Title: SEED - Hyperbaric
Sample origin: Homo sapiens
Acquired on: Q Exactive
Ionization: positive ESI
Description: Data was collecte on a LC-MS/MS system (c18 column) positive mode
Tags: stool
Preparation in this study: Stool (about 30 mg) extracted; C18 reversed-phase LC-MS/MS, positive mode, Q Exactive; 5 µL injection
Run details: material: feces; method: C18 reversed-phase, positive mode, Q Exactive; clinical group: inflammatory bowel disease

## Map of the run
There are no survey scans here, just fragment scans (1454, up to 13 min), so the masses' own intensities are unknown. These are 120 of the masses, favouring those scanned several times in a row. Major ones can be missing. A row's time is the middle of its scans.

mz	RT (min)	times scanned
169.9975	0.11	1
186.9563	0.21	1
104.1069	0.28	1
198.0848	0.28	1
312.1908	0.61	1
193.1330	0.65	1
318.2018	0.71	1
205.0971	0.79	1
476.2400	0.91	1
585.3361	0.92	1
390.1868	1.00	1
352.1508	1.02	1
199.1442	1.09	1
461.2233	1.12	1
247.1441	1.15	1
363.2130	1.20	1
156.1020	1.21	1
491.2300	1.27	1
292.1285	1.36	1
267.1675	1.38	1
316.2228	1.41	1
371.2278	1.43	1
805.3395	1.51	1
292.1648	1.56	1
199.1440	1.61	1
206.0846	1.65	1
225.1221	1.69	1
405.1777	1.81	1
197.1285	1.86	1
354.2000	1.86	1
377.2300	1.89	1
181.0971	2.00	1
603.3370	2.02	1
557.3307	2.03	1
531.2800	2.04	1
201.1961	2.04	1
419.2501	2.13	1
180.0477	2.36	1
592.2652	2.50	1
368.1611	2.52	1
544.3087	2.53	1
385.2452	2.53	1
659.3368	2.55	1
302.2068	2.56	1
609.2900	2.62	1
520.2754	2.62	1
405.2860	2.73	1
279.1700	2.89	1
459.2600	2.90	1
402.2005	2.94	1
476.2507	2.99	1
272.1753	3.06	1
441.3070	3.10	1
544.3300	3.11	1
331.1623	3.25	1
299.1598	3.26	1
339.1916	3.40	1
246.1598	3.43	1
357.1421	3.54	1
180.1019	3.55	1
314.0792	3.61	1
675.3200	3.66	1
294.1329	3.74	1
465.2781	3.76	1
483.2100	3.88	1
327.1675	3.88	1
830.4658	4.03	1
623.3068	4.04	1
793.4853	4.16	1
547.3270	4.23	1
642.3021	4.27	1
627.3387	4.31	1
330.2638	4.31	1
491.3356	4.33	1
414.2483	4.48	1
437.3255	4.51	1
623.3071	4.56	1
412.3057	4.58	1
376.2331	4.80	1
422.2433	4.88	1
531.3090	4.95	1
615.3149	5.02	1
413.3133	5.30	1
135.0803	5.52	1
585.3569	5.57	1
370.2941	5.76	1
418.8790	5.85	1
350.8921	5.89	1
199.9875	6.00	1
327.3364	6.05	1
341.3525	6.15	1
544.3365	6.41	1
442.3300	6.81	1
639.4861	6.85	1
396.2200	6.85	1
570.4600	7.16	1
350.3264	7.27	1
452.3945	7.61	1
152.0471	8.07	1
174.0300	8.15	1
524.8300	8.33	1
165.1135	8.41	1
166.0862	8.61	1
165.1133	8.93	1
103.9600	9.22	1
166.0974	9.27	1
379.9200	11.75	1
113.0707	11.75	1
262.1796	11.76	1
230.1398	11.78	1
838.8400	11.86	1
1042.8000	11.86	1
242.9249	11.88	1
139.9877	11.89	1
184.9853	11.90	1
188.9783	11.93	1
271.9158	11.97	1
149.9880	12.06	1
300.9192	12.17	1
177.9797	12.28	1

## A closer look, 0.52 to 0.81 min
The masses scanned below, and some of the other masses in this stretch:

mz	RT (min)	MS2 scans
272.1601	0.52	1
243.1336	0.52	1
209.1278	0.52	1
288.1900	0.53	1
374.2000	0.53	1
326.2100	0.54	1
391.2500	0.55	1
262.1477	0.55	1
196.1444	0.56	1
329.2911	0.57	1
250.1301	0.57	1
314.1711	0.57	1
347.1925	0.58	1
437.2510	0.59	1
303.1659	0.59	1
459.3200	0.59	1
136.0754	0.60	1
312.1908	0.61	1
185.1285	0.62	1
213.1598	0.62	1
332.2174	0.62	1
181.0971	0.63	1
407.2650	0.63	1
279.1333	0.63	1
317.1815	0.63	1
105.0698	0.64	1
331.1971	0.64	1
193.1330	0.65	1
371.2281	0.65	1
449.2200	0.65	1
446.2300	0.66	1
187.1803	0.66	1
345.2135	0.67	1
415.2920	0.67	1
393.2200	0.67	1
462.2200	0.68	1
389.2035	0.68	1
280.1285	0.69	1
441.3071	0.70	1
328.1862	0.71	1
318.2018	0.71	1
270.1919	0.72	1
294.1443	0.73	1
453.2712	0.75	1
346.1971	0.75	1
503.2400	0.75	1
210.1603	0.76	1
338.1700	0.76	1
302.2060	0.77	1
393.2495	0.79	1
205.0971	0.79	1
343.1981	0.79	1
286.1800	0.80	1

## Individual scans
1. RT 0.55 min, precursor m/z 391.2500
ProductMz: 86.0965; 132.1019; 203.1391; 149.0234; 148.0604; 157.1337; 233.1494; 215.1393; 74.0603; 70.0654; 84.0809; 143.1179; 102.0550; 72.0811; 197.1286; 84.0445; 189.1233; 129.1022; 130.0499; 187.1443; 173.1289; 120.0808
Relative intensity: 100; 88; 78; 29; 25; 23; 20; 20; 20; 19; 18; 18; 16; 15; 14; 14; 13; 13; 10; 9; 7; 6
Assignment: Fragments with one fitting formula: 157.1337 C8H17N2O+, 132.1019 C6H14NO2+, 86.0965 C5H12N+, 74.0603 C3H8NO+, 70.0654 C4H8N+. No confident formula. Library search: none.

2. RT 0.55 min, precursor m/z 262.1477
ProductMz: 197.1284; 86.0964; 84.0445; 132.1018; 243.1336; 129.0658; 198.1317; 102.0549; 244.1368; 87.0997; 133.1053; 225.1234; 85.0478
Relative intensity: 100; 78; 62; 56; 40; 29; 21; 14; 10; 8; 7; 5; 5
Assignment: Ion C11H21N2O5+, likely [M+H]+ of C11H20N2O5; structure open. What was isolated is the M+1 isotope of that ion.

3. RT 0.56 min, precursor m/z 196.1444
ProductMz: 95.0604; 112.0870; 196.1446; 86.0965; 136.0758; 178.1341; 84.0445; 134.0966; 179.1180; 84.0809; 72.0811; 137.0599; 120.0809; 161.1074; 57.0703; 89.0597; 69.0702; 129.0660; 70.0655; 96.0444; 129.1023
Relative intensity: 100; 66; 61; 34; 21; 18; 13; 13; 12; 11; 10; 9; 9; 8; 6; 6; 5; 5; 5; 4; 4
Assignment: Assigned ions: 112.0870 C5H10N3+, 95.0604 C5H7N2+, 86.0965 C5H12N+. Ion C10H18N3O+, likely [M+H]+ of C10H17N3O; structure open. Likely class: Fatty Acyls.

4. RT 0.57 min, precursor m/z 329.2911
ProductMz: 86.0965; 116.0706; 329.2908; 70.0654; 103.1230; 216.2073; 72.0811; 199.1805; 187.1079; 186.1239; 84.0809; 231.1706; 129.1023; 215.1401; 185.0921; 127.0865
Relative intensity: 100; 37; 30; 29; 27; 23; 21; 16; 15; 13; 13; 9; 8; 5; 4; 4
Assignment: Assigned ions: 116.0706 C5H10NO2+, 86.0965 C5H12N+, 70.0654 C4H8N+. Ion C17H37N4O2+, likely [M+H]+ of C17H36N4O2; structure open. Likely class: Carboxylic acids and derivatives.

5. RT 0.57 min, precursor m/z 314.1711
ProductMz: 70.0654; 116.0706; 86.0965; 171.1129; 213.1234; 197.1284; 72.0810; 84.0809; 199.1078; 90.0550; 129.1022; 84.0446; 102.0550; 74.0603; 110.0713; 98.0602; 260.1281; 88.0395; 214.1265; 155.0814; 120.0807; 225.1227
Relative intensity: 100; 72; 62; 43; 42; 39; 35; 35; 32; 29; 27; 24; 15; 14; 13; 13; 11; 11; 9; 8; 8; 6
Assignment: Fragments: 116.0706 C5H10NO2+, 70.0654 C4H8N+. Tentative composition C14H24N3O5+.

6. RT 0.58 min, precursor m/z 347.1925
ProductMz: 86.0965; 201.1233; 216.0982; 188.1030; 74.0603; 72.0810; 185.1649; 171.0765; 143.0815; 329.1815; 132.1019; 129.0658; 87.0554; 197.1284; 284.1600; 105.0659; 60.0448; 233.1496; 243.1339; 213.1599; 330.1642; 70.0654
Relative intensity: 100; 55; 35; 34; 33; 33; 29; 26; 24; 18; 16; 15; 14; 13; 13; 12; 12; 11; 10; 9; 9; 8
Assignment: Assigned product ions: 216.0982 C8H14N3O4+, 201.1233 C9H17N2O3+, 188.1030 C7H14N3O3+, 86.0965 C5H12N+, 74.0603 C3H8NO+, 72.0810 C4H10N+. Ion C14H27N4O6+, likely [M+H]+ of C14H26N4O6; structure open.
Possible structures for C14H26N4O6 [M+H]+ (probability): Ser-Gln-Ile, CCC(C)C(NC(=O)C(CCC(N)=O)NC(=O)C(N)CO)C(=O)O 0.10; Ser-Gln-Leu, CC(C)CC(NC(=O)C(CCC(N)=O)NC(=O)C(N)CO)C(=O)O 0.07; other 0.83

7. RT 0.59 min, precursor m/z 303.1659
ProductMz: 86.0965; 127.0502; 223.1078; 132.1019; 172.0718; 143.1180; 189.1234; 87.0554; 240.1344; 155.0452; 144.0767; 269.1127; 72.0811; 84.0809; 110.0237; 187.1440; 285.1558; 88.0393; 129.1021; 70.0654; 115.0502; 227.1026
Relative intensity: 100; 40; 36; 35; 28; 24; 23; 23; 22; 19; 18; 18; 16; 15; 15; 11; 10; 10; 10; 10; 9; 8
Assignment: Fragment formulas: 223.1078 C11H15N2O3+, 132.1019 C6H14NO2+, 127.0502 C5H7N2O2+, 86.0965 C5H12N+. Ion C12H23N4O5+, likely [M+H]+ of C12H22N4O5; structure open.
Possible structures for C12H22N4O5 [M+H]+ (probability): Asn-Gly-Ile, CCC(C)C(NC(=O)CNC(=O)C(N)CC(N)=O)C(=O)O 0.11; Asn-Gly-Leu, CC(C)CC(NC(=O)CNC(=O)C(N)CC(N)=O)C(=O)O 0.06; other 0.83

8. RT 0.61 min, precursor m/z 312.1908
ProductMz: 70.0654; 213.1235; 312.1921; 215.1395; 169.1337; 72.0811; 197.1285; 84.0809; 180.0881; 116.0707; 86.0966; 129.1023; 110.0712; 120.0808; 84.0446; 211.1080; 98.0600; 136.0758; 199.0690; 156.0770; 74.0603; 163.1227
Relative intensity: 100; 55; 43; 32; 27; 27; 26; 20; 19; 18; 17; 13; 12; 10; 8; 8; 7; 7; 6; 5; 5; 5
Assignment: Peaks explained: 213.1235 C10H17N2O3+, 70.0654 C4H8N+. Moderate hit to Val-pro-pro, CC(C)C(N)C(=O)N1CCCC1C(=O)N1CCCC1C(=O)O; C15H25N3O4 as [M+H]+. The formula is firmer than the structure. Belongs to Polypeptides.

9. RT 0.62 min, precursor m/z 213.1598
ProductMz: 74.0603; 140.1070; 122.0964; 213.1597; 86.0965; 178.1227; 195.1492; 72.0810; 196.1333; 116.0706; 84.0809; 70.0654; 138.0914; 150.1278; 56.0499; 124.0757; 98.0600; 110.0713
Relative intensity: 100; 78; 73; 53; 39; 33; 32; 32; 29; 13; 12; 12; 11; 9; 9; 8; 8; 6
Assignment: Assigned product ions: 140.1070 C8H14NO+, 122.0964 C8H12N+, 74.0603 C3H8NO+. Ion formula C11H21N2O2+; adduct and structure open.

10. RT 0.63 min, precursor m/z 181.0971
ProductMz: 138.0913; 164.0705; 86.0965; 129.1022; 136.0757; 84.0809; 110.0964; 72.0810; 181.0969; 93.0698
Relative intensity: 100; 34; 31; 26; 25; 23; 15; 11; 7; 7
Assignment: Fragments: 164.0705 C9H10NO2+, 138.0913 C8H12NO+, 136.0757 C8H10NO+, 110.0964 C7H12N+, 84.0809 C5H10N+, 72.0810 C4H10N+. Ion formula C9H13N2O2+; adduct and structure open.

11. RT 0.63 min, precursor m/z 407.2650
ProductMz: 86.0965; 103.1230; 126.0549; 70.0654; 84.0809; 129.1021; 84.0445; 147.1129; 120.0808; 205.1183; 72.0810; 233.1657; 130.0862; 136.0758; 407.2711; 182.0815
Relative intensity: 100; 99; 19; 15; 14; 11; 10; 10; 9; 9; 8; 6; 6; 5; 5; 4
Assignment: Fragment formulas: 103.1230 C5H15N2+, 86.0965 C5H12N+. Tentative composition C21H35N4O4+.
Possible structures for C21H34N4O4 [M+H]+ (probability): isoleucylphenylalanyllysine, CCC(C)C(N)C(=O)NC(Cc1ccccc1)C(=O)NC(CCCCN)C(=O)O 0.19; Leu-Lys-Phe, CC(C)CC(N)C(=O)NC(CCCCN)C(=O)NC(Cc1ccccc1)C(=O)O 0.11; leucylphenylalanyllysine, CC(C)CC(N)C(=O)NC(Cc1ccccc1)C(=O)NC(CCCCN)C(=O)O 0.06; Ile-Lys-Phe, CCC(C)C(N)C(=O)NC(CCCCN)C(=O)NC(Cc1ccccc1)C(=O)O 0.03; other 0.61

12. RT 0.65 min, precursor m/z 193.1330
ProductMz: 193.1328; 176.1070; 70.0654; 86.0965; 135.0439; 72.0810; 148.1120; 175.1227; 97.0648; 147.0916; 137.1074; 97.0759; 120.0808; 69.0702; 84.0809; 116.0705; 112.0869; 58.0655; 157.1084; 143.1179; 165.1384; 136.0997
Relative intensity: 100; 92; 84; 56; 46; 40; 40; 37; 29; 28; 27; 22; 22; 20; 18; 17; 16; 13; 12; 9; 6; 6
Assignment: Fragment formulas: 176.1070 C11H14NO+, 175.1227 C11H15N2+, 148.1120 C10H14N+, 86.0965 C5H12N+, 72.0810 C4H10N+, 70.0654 C4H8N+. Ion formula C11H17N2O+; adduct and structure open.

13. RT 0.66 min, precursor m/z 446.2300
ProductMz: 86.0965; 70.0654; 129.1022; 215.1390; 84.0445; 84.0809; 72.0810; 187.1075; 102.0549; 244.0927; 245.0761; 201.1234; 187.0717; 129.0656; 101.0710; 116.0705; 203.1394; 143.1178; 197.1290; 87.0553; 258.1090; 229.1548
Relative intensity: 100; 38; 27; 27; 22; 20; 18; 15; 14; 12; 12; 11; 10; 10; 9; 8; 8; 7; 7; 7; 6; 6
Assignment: Fragments with one fitting formula: 129.1022 C6H13N2O+, 86.0965 C5H12N+, 84.0809 C5H10N+, 84.0445 C4H6NO+, 70.0654 C4H8N+. No confident formula. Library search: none.

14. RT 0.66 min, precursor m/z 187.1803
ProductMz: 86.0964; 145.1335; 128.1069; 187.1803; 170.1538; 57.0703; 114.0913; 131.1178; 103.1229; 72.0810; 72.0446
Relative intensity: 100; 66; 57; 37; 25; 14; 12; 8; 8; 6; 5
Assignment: Peaks explained: 170.1538 C10H20NO+, 145.1335 C7H17N2O+, 128.1069 C7H14NO+, 86.0964 C5H12N+. Ion formula C10H23N2O+; adduct and structure open.

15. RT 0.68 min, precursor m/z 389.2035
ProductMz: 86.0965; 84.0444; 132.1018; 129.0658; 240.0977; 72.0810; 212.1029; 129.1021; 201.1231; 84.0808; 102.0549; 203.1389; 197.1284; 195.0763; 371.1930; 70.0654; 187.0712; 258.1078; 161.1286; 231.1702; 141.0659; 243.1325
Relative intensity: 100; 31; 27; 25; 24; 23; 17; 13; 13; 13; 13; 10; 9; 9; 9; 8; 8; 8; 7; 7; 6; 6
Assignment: Assigned ions: 240.0977 C10H14N3O4+, 132.1018 C6H14NO2+, 129.0658 C5H9N2O2+, 86.0965 C5H12N+, 84.0444 C4H6NO+, 72.0810 C4H10N+. Ion C16H29N4O7+, likely [M+H]+ of C16H28N4O7; structure open.
Possible structures for C16H28N4O7 [M+H]+ (probability): Gln-Glu-Ile, CCC(C)C(NC(=O)C(CCC(=O)O)NC(=O)C(N)CCC(N)=O)C(=O)O 0.06; Glu-Gln-Ile, CCC(C)C(NC(=O)C(CCC(N)=O)NC(=O)C(N)CCC(=O)O)C(=O)O 0.04; other 0.90

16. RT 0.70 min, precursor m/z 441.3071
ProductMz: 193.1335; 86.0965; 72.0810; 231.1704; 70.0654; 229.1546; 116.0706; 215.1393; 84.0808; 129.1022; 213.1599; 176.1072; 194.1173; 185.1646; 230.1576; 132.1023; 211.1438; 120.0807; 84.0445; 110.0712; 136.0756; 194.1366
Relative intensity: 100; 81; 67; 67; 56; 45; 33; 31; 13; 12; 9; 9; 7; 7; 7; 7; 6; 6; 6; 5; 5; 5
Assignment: Fragments: 193.1335 C11H17N2O+, 86.0965 C5H12N+, 72.0810 C4H10N+. Tentative composition C22H41N4O5+.

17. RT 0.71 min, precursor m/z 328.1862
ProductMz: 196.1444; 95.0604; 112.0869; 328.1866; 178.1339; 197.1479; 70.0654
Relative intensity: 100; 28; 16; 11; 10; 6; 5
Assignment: Precursor loses C5H8O4 to 196.1444. Assigned ions: 196.1444 C10H18N3O+, 178.1339 C10H16N3+, 112.0869 C5H10N3+, 95.0604 C5H7N2+, 70.0654 C4H8N+. Ion C15H26N3O5+, likely [M+H]+ of C15H25N3O5; structure open.

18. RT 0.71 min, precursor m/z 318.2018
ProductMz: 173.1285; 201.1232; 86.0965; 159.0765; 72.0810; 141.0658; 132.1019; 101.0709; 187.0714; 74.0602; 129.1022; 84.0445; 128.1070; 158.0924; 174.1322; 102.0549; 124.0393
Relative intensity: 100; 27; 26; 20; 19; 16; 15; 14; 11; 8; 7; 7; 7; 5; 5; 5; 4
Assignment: Assigned product ions: 201.1232 C9H17N2O3+, 173.1285 C8H17N2O2+. Ion C14H28N3O5+, likely [M+H]+ of C14H27N3O5; structure open. Likely class: Polypeptides.
Possible structures for C14H27N3O5 [M+H]+ (probability): Thr-Val-Val, CC(C)C(NC(=O)C(NC(=O)C(N)C(C)O)C(C)C)C(=O)O 0.16; Ser-Leu-Val, CC(C)CC(NC(=O)C(N)CO)C(=O)NC(C(=O)O)C(C)C 0.03; other 0.81

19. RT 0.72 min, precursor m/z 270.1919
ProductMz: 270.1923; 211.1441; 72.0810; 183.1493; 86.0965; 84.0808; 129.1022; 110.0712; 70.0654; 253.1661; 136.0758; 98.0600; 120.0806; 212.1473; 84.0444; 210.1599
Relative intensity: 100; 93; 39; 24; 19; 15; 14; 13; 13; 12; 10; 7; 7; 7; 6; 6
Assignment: Assigned product ions: 211.1441 C11H19N2O2+, 72.0810 C4H10N+. Ion C12H24N5O2+, likely [M+H]+ of C12H23N5O2; structure open. Likely class: Carboxylic acids and derivatives.
Possible structures for C12H23N5O2 [M+H]+ (probability): cyclo(L-Leu-Arg), CC(C)CC1NC(=O)C(CCCNC(=N)N)NC1=O 0.36; CCC(C)C1NC(=O)C(CCCNC(=N)N)NC1=O (in silico) 0.08; other 0.56

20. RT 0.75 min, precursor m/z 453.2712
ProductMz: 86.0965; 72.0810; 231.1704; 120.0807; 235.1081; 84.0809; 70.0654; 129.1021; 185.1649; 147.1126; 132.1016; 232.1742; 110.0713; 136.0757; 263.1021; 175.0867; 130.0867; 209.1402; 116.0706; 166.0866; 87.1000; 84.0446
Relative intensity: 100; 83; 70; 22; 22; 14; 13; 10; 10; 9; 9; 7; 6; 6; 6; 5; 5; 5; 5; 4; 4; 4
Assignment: Fragments with one fitting formula: 120.0807 C8H10N+, 86.0965 C5H12N+, 84.0809 C5H10N+, 72.0810 C4H10N+, 70.0654 C4H8N+. Formula candidates: C22H37N4O6+, score 0.15. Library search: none.

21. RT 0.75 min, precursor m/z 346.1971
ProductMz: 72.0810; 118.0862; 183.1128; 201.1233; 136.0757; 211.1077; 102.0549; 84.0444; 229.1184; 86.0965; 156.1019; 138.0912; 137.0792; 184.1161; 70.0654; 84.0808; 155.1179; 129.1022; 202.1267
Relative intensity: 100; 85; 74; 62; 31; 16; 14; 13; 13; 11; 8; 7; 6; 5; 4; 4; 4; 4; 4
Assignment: Assigned product ions: 118.0862 C5H12NO2+, 72.0810 C4H10N+. [M+H]+ of C15H27N3O6; a weak lead is Glu-Val-Val, CC(C)C(NC(=O)C(NC(=O)C(N)CCC(=O)O)C(C)C)C(=O)O or something close to it.

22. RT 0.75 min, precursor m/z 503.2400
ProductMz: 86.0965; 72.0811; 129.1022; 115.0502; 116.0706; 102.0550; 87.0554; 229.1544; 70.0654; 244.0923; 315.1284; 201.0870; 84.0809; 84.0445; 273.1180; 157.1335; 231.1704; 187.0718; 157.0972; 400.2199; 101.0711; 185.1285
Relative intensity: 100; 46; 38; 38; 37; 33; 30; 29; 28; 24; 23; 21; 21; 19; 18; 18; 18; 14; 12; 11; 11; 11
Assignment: Fragments with one fitting formula: 129.1022 C6H13N2O+, 116.0706 C5H10NO2+, 115.0502 C4H7N2O2+, 86.0965 C5H12N+, 72.0811 C4H10N+. No confident formula. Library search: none.

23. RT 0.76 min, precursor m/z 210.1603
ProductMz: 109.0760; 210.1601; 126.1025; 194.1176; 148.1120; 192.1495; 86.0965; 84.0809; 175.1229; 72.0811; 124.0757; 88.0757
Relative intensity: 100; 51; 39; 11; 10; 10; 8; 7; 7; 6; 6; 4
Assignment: Fragments: 192.1495 C11H18N3+, 148.1120 C10H14N+, 126.1025 C6H12N3+, 109.0760 C6H9N2+, 86.0965 C5H12N+, 84.0809 C5H10N+. Ion C11H20N3O+, likely [M+H]+ of C11H19N3O; structure open. Likely class: Fatty Acyls.

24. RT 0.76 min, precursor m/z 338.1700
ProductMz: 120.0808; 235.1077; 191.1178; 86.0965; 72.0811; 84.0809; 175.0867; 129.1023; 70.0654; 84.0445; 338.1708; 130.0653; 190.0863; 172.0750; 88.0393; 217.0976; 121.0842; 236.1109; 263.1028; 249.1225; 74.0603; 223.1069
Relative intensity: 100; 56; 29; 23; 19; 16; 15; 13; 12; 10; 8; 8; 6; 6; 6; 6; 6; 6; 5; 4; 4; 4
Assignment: Fragments: 235.1077 C12H15N2O3+, 191.1178 C11H15N2O+, 120.0808 C8H10N+, 86.0965 C5H12N+, 84.0809 C5H10N+, 72.0811 C4H10N+. Ion C16H24N3O5+, likely [M+H]+ of C16H23N3O5; structure open.
Possible structures for C16H23N3O5 [M+H]+ (probability): Ala-Phe-Thr, CC(N)C(=O)NC(Cc1ccccc1)C(=O)NC(C(=O)O)C(C)O 0.09; Phe-Ala-Thr, CC(NC(=O)C(N)Cc1ccccc1)C(=O)NC(C(=O)O)C(C)O 0.04; other 0.87

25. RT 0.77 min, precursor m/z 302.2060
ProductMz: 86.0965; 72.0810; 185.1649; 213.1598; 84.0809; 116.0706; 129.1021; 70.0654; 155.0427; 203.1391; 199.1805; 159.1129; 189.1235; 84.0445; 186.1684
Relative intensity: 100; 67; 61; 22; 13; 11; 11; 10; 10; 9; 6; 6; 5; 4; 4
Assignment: Assigned product ions: 213.1598 C11H21N2O2+, 185.1649 C10H21N2O+, 86.0965 C5H12N+, 72.0810 C4H10N+. [M+H]+ of C14H27N3O4; a weak lead is Ile-Val-Ala, CCC(C)C(N)C(=O)NC(C(=O)NC(C)C(=O)O)C(C)C or something close to it.
Possible structures for C14H27N3O4 [M+H]+ (probability): Ile-Val-Ala, CCC(C)C(N)C(=O)NC(C(=O)NC(C)C(=O)O)C(C)C 0.24; Val-Ile-Ala, CCC(C)C(NC(=O)C(N)C(C)C)C(=O)NC(C)C(=O)O 0.04; Leu-Val-Ala, CC(C)CC(N)C(=O)NC(C(=O)NC(C)C(=O)O)C(C)C 0.03; other 0.69

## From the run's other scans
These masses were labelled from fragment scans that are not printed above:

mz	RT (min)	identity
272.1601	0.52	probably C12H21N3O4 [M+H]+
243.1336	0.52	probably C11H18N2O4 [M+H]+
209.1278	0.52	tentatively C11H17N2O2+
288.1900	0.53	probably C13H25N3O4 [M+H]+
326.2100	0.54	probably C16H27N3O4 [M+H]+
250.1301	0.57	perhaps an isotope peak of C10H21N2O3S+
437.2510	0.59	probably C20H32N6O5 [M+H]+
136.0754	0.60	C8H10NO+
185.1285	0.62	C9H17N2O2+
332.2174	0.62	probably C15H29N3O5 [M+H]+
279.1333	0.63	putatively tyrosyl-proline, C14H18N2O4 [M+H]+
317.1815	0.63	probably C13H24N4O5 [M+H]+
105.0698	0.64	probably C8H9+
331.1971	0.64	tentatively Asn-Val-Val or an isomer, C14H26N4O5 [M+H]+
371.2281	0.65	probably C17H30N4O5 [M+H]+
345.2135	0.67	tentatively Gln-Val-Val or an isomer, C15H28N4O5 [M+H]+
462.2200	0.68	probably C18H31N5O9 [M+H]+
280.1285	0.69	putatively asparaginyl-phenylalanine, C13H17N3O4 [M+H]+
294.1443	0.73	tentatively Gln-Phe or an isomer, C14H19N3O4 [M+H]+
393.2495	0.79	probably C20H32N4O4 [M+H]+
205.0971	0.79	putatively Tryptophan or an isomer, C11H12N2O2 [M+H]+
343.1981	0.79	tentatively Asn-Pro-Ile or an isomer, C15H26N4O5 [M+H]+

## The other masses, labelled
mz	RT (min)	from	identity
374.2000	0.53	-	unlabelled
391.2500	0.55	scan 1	unlabelled
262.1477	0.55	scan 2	perhaps an isotope peak of C11H21N2O5+
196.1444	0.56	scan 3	probably C10H17N3O [M+H]+
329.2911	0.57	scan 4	probably C17H36N4O2 [M+H]+
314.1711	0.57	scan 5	tentatively C14H24N3O5+
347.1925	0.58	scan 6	probably C14H26N4O6 [M+H]+
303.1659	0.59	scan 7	probably C12H22N4O5 [M+H]+
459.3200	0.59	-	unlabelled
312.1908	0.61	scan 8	tentatively Val-pro-pro or an isomer, C15H25N3O4 [M+H]+
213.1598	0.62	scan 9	C11H21N2O2+
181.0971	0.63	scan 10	C9H13N2O2+
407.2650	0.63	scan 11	tentatively C21H35N4O4+
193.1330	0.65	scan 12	C11H17N2O+
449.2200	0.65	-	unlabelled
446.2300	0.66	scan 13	unlabelled
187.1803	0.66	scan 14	C10H23N2O+
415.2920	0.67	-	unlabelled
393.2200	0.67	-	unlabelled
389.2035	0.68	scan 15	probably C16H28N4O7 [M+H]+
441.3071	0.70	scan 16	tentatively C22H41N4O5+
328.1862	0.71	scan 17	probably C15H25N3O5 [M+H]+
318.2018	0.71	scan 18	probably C14H27N3O5 [M+H]+
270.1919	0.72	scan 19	probably C12H23N5O2 [M+H]+
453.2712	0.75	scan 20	unlabelled
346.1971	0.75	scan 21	tentatively Glu-Val-Val or an isomer, C15H27N3O6 [M+H]+
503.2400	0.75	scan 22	unlabelled
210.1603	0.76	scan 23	probably C11H19N3O [M+H]+
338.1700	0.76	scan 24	probably C16H23N3O5 [M+H]+
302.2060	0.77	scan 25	tentatively Ile-Val-Ala or an isomer, C14H27N3O4 [M+H]+
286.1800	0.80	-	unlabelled